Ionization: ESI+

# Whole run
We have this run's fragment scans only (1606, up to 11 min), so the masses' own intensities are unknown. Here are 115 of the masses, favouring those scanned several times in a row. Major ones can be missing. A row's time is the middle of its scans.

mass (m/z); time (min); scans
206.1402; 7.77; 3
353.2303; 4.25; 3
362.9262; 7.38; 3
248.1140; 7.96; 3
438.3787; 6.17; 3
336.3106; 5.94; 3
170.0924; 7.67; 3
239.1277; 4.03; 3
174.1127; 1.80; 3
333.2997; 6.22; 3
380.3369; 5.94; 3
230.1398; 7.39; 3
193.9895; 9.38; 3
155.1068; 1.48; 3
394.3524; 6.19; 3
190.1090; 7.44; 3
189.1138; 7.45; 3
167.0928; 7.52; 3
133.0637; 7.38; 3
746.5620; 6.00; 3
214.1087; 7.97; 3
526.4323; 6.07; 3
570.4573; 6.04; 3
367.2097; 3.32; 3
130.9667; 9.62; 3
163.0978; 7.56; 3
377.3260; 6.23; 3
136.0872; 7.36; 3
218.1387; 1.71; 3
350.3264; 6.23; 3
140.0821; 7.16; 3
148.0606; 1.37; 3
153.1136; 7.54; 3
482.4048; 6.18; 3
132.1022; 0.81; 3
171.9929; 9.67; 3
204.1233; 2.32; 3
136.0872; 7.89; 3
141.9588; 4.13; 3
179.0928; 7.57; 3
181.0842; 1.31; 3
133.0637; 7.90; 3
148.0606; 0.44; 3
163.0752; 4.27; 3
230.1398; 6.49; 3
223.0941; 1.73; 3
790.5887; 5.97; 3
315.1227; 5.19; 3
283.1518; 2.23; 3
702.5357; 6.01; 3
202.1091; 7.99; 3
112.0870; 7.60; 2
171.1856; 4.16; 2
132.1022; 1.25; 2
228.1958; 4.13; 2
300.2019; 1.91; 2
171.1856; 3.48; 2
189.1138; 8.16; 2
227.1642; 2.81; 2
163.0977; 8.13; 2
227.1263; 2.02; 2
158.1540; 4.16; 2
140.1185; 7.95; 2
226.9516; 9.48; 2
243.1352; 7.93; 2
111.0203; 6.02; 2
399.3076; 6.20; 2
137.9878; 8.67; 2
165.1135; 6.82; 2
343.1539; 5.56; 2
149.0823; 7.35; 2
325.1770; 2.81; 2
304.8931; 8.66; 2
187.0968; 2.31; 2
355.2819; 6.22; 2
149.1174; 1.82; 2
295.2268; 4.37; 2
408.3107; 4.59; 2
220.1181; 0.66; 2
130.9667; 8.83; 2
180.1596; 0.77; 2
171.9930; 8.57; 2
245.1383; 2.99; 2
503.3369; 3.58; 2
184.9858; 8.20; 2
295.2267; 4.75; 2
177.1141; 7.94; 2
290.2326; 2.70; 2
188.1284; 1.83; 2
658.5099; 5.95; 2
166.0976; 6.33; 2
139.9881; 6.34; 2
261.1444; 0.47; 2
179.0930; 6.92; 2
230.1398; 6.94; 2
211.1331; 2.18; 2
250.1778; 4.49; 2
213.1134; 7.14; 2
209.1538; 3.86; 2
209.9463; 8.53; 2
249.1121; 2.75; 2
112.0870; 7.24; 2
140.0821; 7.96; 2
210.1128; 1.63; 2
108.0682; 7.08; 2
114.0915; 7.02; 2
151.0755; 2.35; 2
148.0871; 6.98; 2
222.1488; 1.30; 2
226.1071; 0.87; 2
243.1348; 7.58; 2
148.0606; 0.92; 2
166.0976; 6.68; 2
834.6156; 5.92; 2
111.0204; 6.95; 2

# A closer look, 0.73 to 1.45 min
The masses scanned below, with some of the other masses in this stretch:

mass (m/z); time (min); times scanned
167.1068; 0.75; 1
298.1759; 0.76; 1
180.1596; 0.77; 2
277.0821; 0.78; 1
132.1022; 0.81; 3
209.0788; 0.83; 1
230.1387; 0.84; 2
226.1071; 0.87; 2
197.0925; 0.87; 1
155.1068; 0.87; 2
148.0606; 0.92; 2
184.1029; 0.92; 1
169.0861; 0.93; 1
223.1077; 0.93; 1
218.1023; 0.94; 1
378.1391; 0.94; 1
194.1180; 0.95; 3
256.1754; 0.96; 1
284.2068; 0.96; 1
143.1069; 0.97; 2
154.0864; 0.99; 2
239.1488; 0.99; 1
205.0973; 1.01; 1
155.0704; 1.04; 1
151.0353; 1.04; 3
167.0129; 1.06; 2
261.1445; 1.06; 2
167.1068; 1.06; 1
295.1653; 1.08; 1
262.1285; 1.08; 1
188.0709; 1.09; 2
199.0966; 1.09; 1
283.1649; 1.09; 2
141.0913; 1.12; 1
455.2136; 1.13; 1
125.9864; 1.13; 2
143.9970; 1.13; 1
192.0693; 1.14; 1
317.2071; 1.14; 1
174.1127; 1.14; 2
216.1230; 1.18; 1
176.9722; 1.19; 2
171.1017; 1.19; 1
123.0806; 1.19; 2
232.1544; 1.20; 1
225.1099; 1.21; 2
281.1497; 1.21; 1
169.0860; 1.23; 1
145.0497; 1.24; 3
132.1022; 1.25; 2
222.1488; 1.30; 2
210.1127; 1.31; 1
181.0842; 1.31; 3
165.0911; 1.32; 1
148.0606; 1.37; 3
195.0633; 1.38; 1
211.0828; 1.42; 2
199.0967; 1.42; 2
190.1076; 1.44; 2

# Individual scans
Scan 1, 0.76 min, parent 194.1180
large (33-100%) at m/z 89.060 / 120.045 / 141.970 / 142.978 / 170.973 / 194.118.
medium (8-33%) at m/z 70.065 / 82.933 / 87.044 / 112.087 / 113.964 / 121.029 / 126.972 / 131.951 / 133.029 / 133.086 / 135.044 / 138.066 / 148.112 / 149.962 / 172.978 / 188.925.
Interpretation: Composition C11H16NO2+; not identified further. A better scan would help confirm this.

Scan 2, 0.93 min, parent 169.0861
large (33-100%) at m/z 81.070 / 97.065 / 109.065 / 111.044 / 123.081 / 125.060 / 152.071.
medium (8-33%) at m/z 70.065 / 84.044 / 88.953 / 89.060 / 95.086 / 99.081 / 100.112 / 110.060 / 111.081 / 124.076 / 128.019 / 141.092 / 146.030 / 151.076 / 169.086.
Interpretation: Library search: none. No formula scored well. Neutral losses: H2O to 151.076, CO to 141.092, CH2O2 to 123.081, C2H4O2 to 109.065. Small ions: 151.076 C9H11O2+, 141.092 C8H13O2+, 125.060 C7H9O2+, 124.076 C7H10NO+, 123.081 C8H11O+, 111.081 C7H11O+, 111.044 C6H7O2+, 110.060 C6H8NO+, 109.065 C7H9O+, 99.081 C6H11O+, 97.065 C6H9O+, 95.086 C7H11+, 89.060 C4H9O2+, 81.070 C6H9+.

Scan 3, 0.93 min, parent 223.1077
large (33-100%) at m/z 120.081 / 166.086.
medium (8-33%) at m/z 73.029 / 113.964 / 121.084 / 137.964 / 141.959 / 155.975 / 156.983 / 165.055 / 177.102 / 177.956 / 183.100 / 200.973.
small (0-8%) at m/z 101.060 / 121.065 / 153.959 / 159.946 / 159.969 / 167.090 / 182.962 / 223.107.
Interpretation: [M+H]+ of C11H14N2O3; probably Glycyl-phenylalanine, NCC(=O)NC(Cc1ccccc1)C(=O)O or a near isomer. Confidence 0.85. Likely class: Carboxylic acids and derivatives.
Peak assignments:
223.107 C11H15N2O3+ precursor
177.102 C10H13N2O+ (loss of CH2O2)
166.086 C9H12NO2+ (loss of C2H3NO)
165.055 C9H9O3+ (loss of C2H6N2)
121.065 C8H9O+ (loss of C3H6N2O2)
120.081 C8H10N+ (loss of C3H5NO3)
101.060 C5H9O2+ (loss of C6H6N2O)
73.029 C3H5O2+ (loss of C8H10N2O)

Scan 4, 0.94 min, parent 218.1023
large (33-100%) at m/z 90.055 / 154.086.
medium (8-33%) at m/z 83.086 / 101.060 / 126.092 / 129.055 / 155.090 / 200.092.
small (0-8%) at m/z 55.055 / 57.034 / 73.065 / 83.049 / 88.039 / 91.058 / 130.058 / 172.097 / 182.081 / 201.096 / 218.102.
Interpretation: [M+H]+ of C9H15NO5; best candidate, uncertain: 4-(1-carboxyethylamino)-2,3-dimethyl-4-oxobutanoic acid, CC(NC(=O)C(C)C(C)C(=O)O)C(=O)O. Confidence 0.67. Likely class: Carboxylic acids and derivatives.
Structure candidates for C9H15NO5 [M+H]+, most likely first:
4-(1-carboxyethylamino)-2,3-dimethyl-4-oxobutanoic acid, CC(NC(=O)C(C)C(C)C(=O)O)C(=O)O: 0.67
5-[[(1S)-1-carboxyethyl]amino]-4-methyl-5-oxopentanoic acid, CC(CCC(=O)O)C(=O)NC(C)C(=O)O: 0.04
something else: 0.29
Peak assignments:
218.102 C9H16NO5+ precursor
200.092 C9H14NO4+ (loss of H2O)
154.086 C8H12NO2+ (loss of CH2O2 + H2O)
129.055 C6H9O3+ (loss of C3H7NO2)
126.092 C7H12NO+ (loss of C2H4O4)
101.060 C5H9O2+ (loss of C4H7NO3)
90.055 C3H8NO2+ (loss of C6H8O3)
83.086 C6H11+ (loss of C3H5NO5)
83.049 C5H7O+ (loss of C4H9NO4)
55.055 C4H7+ (loss of C5H9NO5)

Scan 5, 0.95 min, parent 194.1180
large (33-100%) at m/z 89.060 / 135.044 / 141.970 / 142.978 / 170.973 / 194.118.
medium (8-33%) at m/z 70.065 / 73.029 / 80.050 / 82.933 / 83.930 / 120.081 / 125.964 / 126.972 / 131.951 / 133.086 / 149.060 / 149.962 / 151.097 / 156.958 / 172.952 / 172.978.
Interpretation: Composition C11H16NO2+; not identified further. A better scan would help confirm this. Much of the strong signal is not assigned to this ion.

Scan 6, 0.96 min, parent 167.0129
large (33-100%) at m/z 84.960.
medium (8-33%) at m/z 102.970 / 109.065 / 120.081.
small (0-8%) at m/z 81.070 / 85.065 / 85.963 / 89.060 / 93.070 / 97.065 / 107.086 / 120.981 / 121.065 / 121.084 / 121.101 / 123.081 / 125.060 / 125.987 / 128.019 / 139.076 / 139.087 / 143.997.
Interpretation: Probably not a sample metabolite as such: calcium adduct ion, CaC5H7N2O2+. Confidence 0.54.

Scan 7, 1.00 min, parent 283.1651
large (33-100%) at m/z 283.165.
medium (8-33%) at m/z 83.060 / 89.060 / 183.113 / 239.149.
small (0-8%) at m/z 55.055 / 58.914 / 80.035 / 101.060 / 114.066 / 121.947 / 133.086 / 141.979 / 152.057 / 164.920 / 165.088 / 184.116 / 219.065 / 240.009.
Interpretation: Tentative composition C14H23N2O4+. This ion alone may not settle the call. Confidence 0.67.
Peak assignments:
283.165 C14H23N2O4+ precursor
183.113 C9H15N2O2+ (loss of C5H8O2)
101.060 C5H9O2+ (loss of C9H14N2O2)
83.060 C4H7N2+
80.035 CH6NO3+
55.055 C4H7+

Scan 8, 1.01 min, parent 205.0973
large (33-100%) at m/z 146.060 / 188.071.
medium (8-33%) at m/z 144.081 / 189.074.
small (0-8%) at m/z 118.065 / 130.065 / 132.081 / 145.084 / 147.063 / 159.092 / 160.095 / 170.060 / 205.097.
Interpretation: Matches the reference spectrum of Tryptophan. Formula C11H12N2O2, ion [M+H]+, structure NC(Cc1c[nH]c2ccccc12)C(=O)O. The spectrum does not separate it from O=C(O)CNCc1c[nH]c2ccccc12. Class: Organoheterocyclic compounds > Indoles and derivatives.
Peak assignments:
205.097 C11H13N2O2+ precursor
188.071 C11H10NO2+ (loss of NH3)
170.060 C11H8NO+ (loss of H2O + NH3)
159.092 C10H11N2+ (loss of CH2O2)
146.060 C9H8NO+ (loss of C2H5NO)
144.081 C10H10N+ (loss of CH3NO2)
132.081 C9H10N+ (loss of C2H3NO2)
130.065 C9H8N+ (loss of C2H5NO2)
118.065 C8H8N+ (loss of C3H5NO2)

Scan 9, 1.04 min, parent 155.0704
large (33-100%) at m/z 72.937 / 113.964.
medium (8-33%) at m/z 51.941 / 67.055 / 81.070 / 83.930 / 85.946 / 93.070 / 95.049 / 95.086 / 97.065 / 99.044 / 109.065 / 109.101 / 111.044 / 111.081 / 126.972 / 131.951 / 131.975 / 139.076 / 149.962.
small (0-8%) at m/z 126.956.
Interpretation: Likely formula C8H10O3 ([M+H]+, ion C8H11O3+). Much of the strong signal is not assigned to this ion.

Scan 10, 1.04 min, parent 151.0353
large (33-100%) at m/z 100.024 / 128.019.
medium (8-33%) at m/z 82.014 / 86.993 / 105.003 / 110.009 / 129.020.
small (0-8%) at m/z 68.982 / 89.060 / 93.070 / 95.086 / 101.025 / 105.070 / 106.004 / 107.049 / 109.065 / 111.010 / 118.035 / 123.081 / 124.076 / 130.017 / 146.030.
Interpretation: Probably not a sample metabolite as such: magnesium adduct ion, MgC5H7N2O2+. Confidence 0.79.

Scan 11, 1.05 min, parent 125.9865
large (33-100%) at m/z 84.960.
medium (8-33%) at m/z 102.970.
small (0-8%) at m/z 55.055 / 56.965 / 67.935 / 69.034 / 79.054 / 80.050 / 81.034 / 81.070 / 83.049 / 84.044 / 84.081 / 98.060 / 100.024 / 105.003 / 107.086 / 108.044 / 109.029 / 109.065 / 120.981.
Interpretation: Probably not a sample metabolite as such: calcium adduct ion, CaC3H4NO2+. Confidence 0.65.

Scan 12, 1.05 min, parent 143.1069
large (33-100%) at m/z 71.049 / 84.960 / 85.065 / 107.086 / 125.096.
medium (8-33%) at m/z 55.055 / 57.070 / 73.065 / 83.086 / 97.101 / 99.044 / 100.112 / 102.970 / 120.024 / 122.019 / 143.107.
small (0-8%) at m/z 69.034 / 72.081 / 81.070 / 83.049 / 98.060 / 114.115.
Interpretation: Likely formula C8H14O2 ([M+H]+, ion C8H15O2+). Confidence 0.85.
Peak assignments:
143.107 C8H15O2+ precursor
125.096 C8H13O+ (loss of H2O)
107.086 C8H11+ (loss of 2 H2O)
99.044 C5H7O2+ (loss of C3H8)
97.101 C7H13+ (loss of CH2O2)
85.065 C5H9O+ (loss of C3H6O)
83.086 C6H11+ (loss of C2H4O2)
83.049 C5H7O+ (loss of C3H8O)
81.070 C6H9+ (loss of C2H6O2)
73.065 C4H9O+ (loss of C4H6O)
71.049 C4H7O+ (loss of C4H8O)
69.034 C4H5O+ (loss of C4H10O)
57.070 C4H9+ (loss of C4H6O2)
55.055 C4H7+ (loss of C4H8O2)

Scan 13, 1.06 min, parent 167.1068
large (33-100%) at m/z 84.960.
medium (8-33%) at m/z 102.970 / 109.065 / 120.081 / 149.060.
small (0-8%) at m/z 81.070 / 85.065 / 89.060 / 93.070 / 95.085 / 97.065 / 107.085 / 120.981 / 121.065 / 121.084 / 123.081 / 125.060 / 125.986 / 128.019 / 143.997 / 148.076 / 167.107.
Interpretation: Likely formula C10H14O2 ([M+H]+, ion C10H15O2+). Much of the strong signal is not assigned to this ion.

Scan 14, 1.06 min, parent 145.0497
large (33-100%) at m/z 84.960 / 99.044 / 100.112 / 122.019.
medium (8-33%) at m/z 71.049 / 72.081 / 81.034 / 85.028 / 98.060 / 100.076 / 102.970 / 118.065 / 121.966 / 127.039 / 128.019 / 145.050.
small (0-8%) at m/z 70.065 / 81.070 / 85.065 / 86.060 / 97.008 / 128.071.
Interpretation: Composition C6H9O4+; not identified further. Much of the strong signal is not assigned to this ion.

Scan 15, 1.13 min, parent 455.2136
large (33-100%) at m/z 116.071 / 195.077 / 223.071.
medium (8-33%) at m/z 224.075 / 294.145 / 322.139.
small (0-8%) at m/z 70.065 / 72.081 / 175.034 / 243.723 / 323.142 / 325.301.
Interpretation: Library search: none. Candidate ion formulas, none certain: C20H31N4O8+ 0.34. Small ions: 116.071 C5H10NO2+.

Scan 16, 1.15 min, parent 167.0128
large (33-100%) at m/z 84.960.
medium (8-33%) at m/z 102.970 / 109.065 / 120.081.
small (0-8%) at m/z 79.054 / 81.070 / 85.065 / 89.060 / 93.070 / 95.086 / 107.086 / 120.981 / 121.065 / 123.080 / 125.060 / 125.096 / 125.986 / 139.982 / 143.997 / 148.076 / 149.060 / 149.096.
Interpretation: Probably not a sample metabolite as such: calcium adduct ion, CaC5H7N2O2+. Confidence 0.54.

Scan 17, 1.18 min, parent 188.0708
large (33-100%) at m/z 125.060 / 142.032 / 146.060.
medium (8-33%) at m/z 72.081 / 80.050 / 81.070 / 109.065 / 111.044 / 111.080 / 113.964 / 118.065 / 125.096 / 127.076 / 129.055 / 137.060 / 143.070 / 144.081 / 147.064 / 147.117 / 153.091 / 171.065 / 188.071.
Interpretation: Comes out with scan 8, and together they fit one molecule, C11H12N2O2, as [M+H]+ there and [M+H-NH3]+ here. That would make the ion C11H10NO2+.

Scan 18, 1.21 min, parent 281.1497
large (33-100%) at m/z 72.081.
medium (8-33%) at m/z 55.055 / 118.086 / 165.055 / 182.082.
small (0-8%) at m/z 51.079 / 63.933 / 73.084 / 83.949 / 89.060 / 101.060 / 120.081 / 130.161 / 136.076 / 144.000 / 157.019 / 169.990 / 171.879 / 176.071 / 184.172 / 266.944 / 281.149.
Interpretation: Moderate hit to Val-Tyr, CC(C)C(N)C(=O)NC(Cc1ccc(O)cc1)C(=O)O; C14H20N2O4 as [M+H]+. The formula is firmer than the structure.
Peak assignments:
281.149 C14H21N2O4+ precursor
182.082 C9H12NO3+ (loss of C5H9NO)
165.055 C9H9O3+ (loss of C5H12N2O)
136.076 C8H10NO+ (loss of C6H11NO3)
72.081 C4H10N+
55.055 C4H7+

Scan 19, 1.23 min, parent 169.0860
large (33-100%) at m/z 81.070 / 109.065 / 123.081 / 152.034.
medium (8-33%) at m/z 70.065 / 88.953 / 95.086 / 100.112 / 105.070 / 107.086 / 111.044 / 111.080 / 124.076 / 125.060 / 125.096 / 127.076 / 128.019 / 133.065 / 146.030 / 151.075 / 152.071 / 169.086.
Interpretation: Likely formula C9H12O3 ([M+H]+, ion C9H13O3+). Confidence 0.94.
Peak assignments:
169.086 C9H13O3+ precursor
151.075 C9H11O2+ (loss of H2O)
133.065 C9H9O+ (loss of 2 H2O)
127.076 C7H11O2+ (loss of C2H2O)
125.096 C8H13O+ (loss of CO2)
125.060 C7H9O2+ (loss of C2H4O)
123.081 C8H11O+ (loss of CH2O2)
111.080 C7H11O+ (loss of C2H2O2)
111.044 C6H7O2+ (loss of C3H6O)
109.065 C7H9O+ (loss of C2H4O2)
107.086 C8H11+ (loss of CH2O3)
105.070 C8H9+ (loss of CH2O2 + H2O)
95.086 C7H11+ (loss of C2H2O3)
81.070 C6H9+ (loss of C3H4O3)

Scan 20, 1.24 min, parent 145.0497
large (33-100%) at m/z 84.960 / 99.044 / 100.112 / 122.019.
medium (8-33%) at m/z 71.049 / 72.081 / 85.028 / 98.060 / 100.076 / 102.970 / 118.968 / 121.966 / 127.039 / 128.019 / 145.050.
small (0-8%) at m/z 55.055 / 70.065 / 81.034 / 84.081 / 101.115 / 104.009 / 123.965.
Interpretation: Composition C6H9O4+; not identified further. Much of the strong signal is not assigned to this ion.

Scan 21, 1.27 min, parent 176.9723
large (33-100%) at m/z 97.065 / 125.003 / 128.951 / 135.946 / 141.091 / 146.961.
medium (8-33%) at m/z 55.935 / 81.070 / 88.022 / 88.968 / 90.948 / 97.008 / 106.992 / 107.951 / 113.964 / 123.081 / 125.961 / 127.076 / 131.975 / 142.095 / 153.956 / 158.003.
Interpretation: Reads as inorganic or metal-containing ion. Confidence 0.80.

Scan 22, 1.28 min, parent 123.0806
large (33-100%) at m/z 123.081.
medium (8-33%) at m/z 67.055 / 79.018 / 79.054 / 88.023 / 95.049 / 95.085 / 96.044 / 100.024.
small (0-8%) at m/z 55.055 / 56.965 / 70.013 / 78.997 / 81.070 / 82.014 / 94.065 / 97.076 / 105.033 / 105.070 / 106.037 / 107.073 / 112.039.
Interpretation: Likely formula C8H10O ([M+H]+, ion C8H11O+). Confidence 0.82.
Structure candidates for C8H10O [M+H]+, most likely first:
1-Phenylethanol, CC(O)c1ccccc1: 0.12
2-Phenylethanol, OCCc1ccccc1: 0.05
2-Methylbenzyl alcohol, Cc1ccccc1CO: 0.05
something else: 0.78
Peak assignments:
123.081 C8H11O+ precursor
105.070 C8H9+ (loss of H2O)
95.085 C7H11+ (loss of CO)
95.049 C6H7O+ (loss of C2H4)
81.070 C6H9+ (loss of C2H2O)
79.054 C6H7+ (loss of C2H4O)
79.018 C5H3O+ (loss of C3H8)
67.055 C5H7+ (loss of C3H4O)
55.055 C4H7+ (loss of C4H4O)

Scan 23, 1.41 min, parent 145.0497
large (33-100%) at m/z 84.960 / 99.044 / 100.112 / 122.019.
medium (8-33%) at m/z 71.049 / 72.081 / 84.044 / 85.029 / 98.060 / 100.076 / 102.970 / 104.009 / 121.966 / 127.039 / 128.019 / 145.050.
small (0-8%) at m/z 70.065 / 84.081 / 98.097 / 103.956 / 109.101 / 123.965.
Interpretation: Composition C6H9O4+; not identified further. Much of the strong signal is not assigned to this ion.

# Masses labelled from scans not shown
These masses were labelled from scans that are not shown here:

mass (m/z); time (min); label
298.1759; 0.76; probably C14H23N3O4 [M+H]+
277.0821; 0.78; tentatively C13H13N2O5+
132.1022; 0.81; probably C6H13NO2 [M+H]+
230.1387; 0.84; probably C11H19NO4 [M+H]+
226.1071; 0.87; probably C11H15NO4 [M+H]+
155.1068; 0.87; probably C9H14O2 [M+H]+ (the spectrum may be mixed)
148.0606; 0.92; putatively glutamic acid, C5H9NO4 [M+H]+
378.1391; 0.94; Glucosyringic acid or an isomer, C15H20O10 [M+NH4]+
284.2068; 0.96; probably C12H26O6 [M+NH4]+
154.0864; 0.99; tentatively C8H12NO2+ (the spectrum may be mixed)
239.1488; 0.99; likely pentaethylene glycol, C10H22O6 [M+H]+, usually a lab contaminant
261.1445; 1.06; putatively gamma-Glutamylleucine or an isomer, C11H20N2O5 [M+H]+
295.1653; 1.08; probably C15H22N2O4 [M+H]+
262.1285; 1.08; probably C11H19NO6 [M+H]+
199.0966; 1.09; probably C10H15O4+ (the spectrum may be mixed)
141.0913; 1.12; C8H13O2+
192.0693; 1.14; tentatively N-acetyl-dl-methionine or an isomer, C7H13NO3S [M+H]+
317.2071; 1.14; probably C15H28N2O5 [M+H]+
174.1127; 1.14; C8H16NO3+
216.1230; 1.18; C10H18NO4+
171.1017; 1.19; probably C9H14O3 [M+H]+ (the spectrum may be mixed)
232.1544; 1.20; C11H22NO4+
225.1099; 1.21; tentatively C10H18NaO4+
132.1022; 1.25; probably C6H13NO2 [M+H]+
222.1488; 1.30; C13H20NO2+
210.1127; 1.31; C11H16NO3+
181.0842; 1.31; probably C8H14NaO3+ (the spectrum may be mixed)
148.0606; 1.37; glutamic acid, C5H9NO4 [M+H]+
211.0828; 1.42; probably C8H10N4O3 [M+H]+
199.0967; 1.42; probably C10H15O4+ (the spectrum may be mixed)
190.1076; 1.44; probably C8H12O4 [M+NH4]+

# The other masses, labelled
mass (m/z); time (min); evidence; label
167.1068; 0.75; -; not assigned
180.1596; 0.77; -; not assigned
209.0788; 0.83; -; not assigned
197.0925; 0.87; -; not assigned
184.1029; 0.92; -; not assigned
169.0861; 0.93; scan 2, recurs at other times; not assigned (perhaps background, or a peak's tail)
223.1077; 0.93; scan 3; likely Glycyl-phenylalanine or an isomer, C11H14N2O3 [M+H]+
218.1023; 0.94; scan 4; tentatively 4-(1-carboxyethylamino)-2,3-dimethyl-4-oxobutanoic acid, C9H15NO5 [M+H]+
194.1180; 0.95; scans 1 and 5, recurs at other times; probably C11H16NO2+ (perhaps background, or a peak's tail)
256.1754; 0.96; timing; probably [M+NH4]+ of the molecule that gives 239.1488 (likely pentaethylene glycol), usually a lab contaminant
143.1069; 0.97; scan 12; probably C8H14O2 [M+H]+
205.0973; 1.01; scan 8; putatively Tryptophan or an isomer, C11H12N2O2 [M+H]+
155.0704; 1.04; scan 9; probably C8H10O3 [M+H]+ (the spectrum may be mixed)
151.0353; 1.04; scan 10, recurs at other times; probably a magnesium adduct ion (perhaps background, or a peak's tail)
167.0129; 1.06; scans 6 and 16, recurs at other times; probably a calcium adduct ion (perhaps background, or a peak's tail)
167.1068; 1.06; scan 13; probably C10H14O2 [M+H]+ (the spectrum may be mixed)
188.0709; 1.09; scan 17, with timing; probably [M+H-NH3]+ of the molecule that gives 205.0973 (putatively Tryptophan or an isomer)
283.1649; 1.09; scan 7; tentatively C14H23N2O4+
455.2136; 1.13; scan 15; not assigned
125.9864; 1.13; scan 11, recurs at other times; probably a calcium adduct ion (perhaps background, or a peak's tail)
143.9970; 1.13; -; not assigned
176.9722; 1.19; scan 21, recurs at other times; probably an inorganic or metal-containing ion (perhaps background, or a peak's tail)
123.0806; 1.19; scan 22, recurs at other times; probably C8H10O [M+H]+ (perhaps background, or a peak's tail)
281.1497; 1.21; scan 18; tentatively Val-Tyr or an isomer, C14H20N2O4 [M+H]+
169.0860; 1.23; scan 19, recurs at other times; probably C9H12O3 [M+H]+ (perhaps background, or a peak's tail)
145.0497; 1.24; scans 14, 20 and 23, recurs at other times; probably C6H9O4+ (the spectrum may be mixed) (perhaps background, or a peak's tail)
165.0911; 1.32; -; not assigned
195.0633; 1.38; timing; probably [M+Na]+ of the molecule that gives 190.1076 (C8H12O4)

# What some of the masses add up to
- At 0.99 min, 2 masses probably come from one molecule, likely pentaethylene glycol (C10H22O6), usually a lab contaminant: 239.1488 [M+H]+ and 256.1754 [M+NH4]+.
- At 1.01 min, 2 masses probably come from one molecule, putatively Tryptophan or an isomer (C11H12N2O2): 205.0973 [M+H]+ and 188.0709 [M+H-NH3]+.
- At 1.44 min, 2 masses probably come from one molecule, C8H12O4: 190.1076 [M+NH4]+ and 195.0633 [M+Na]+.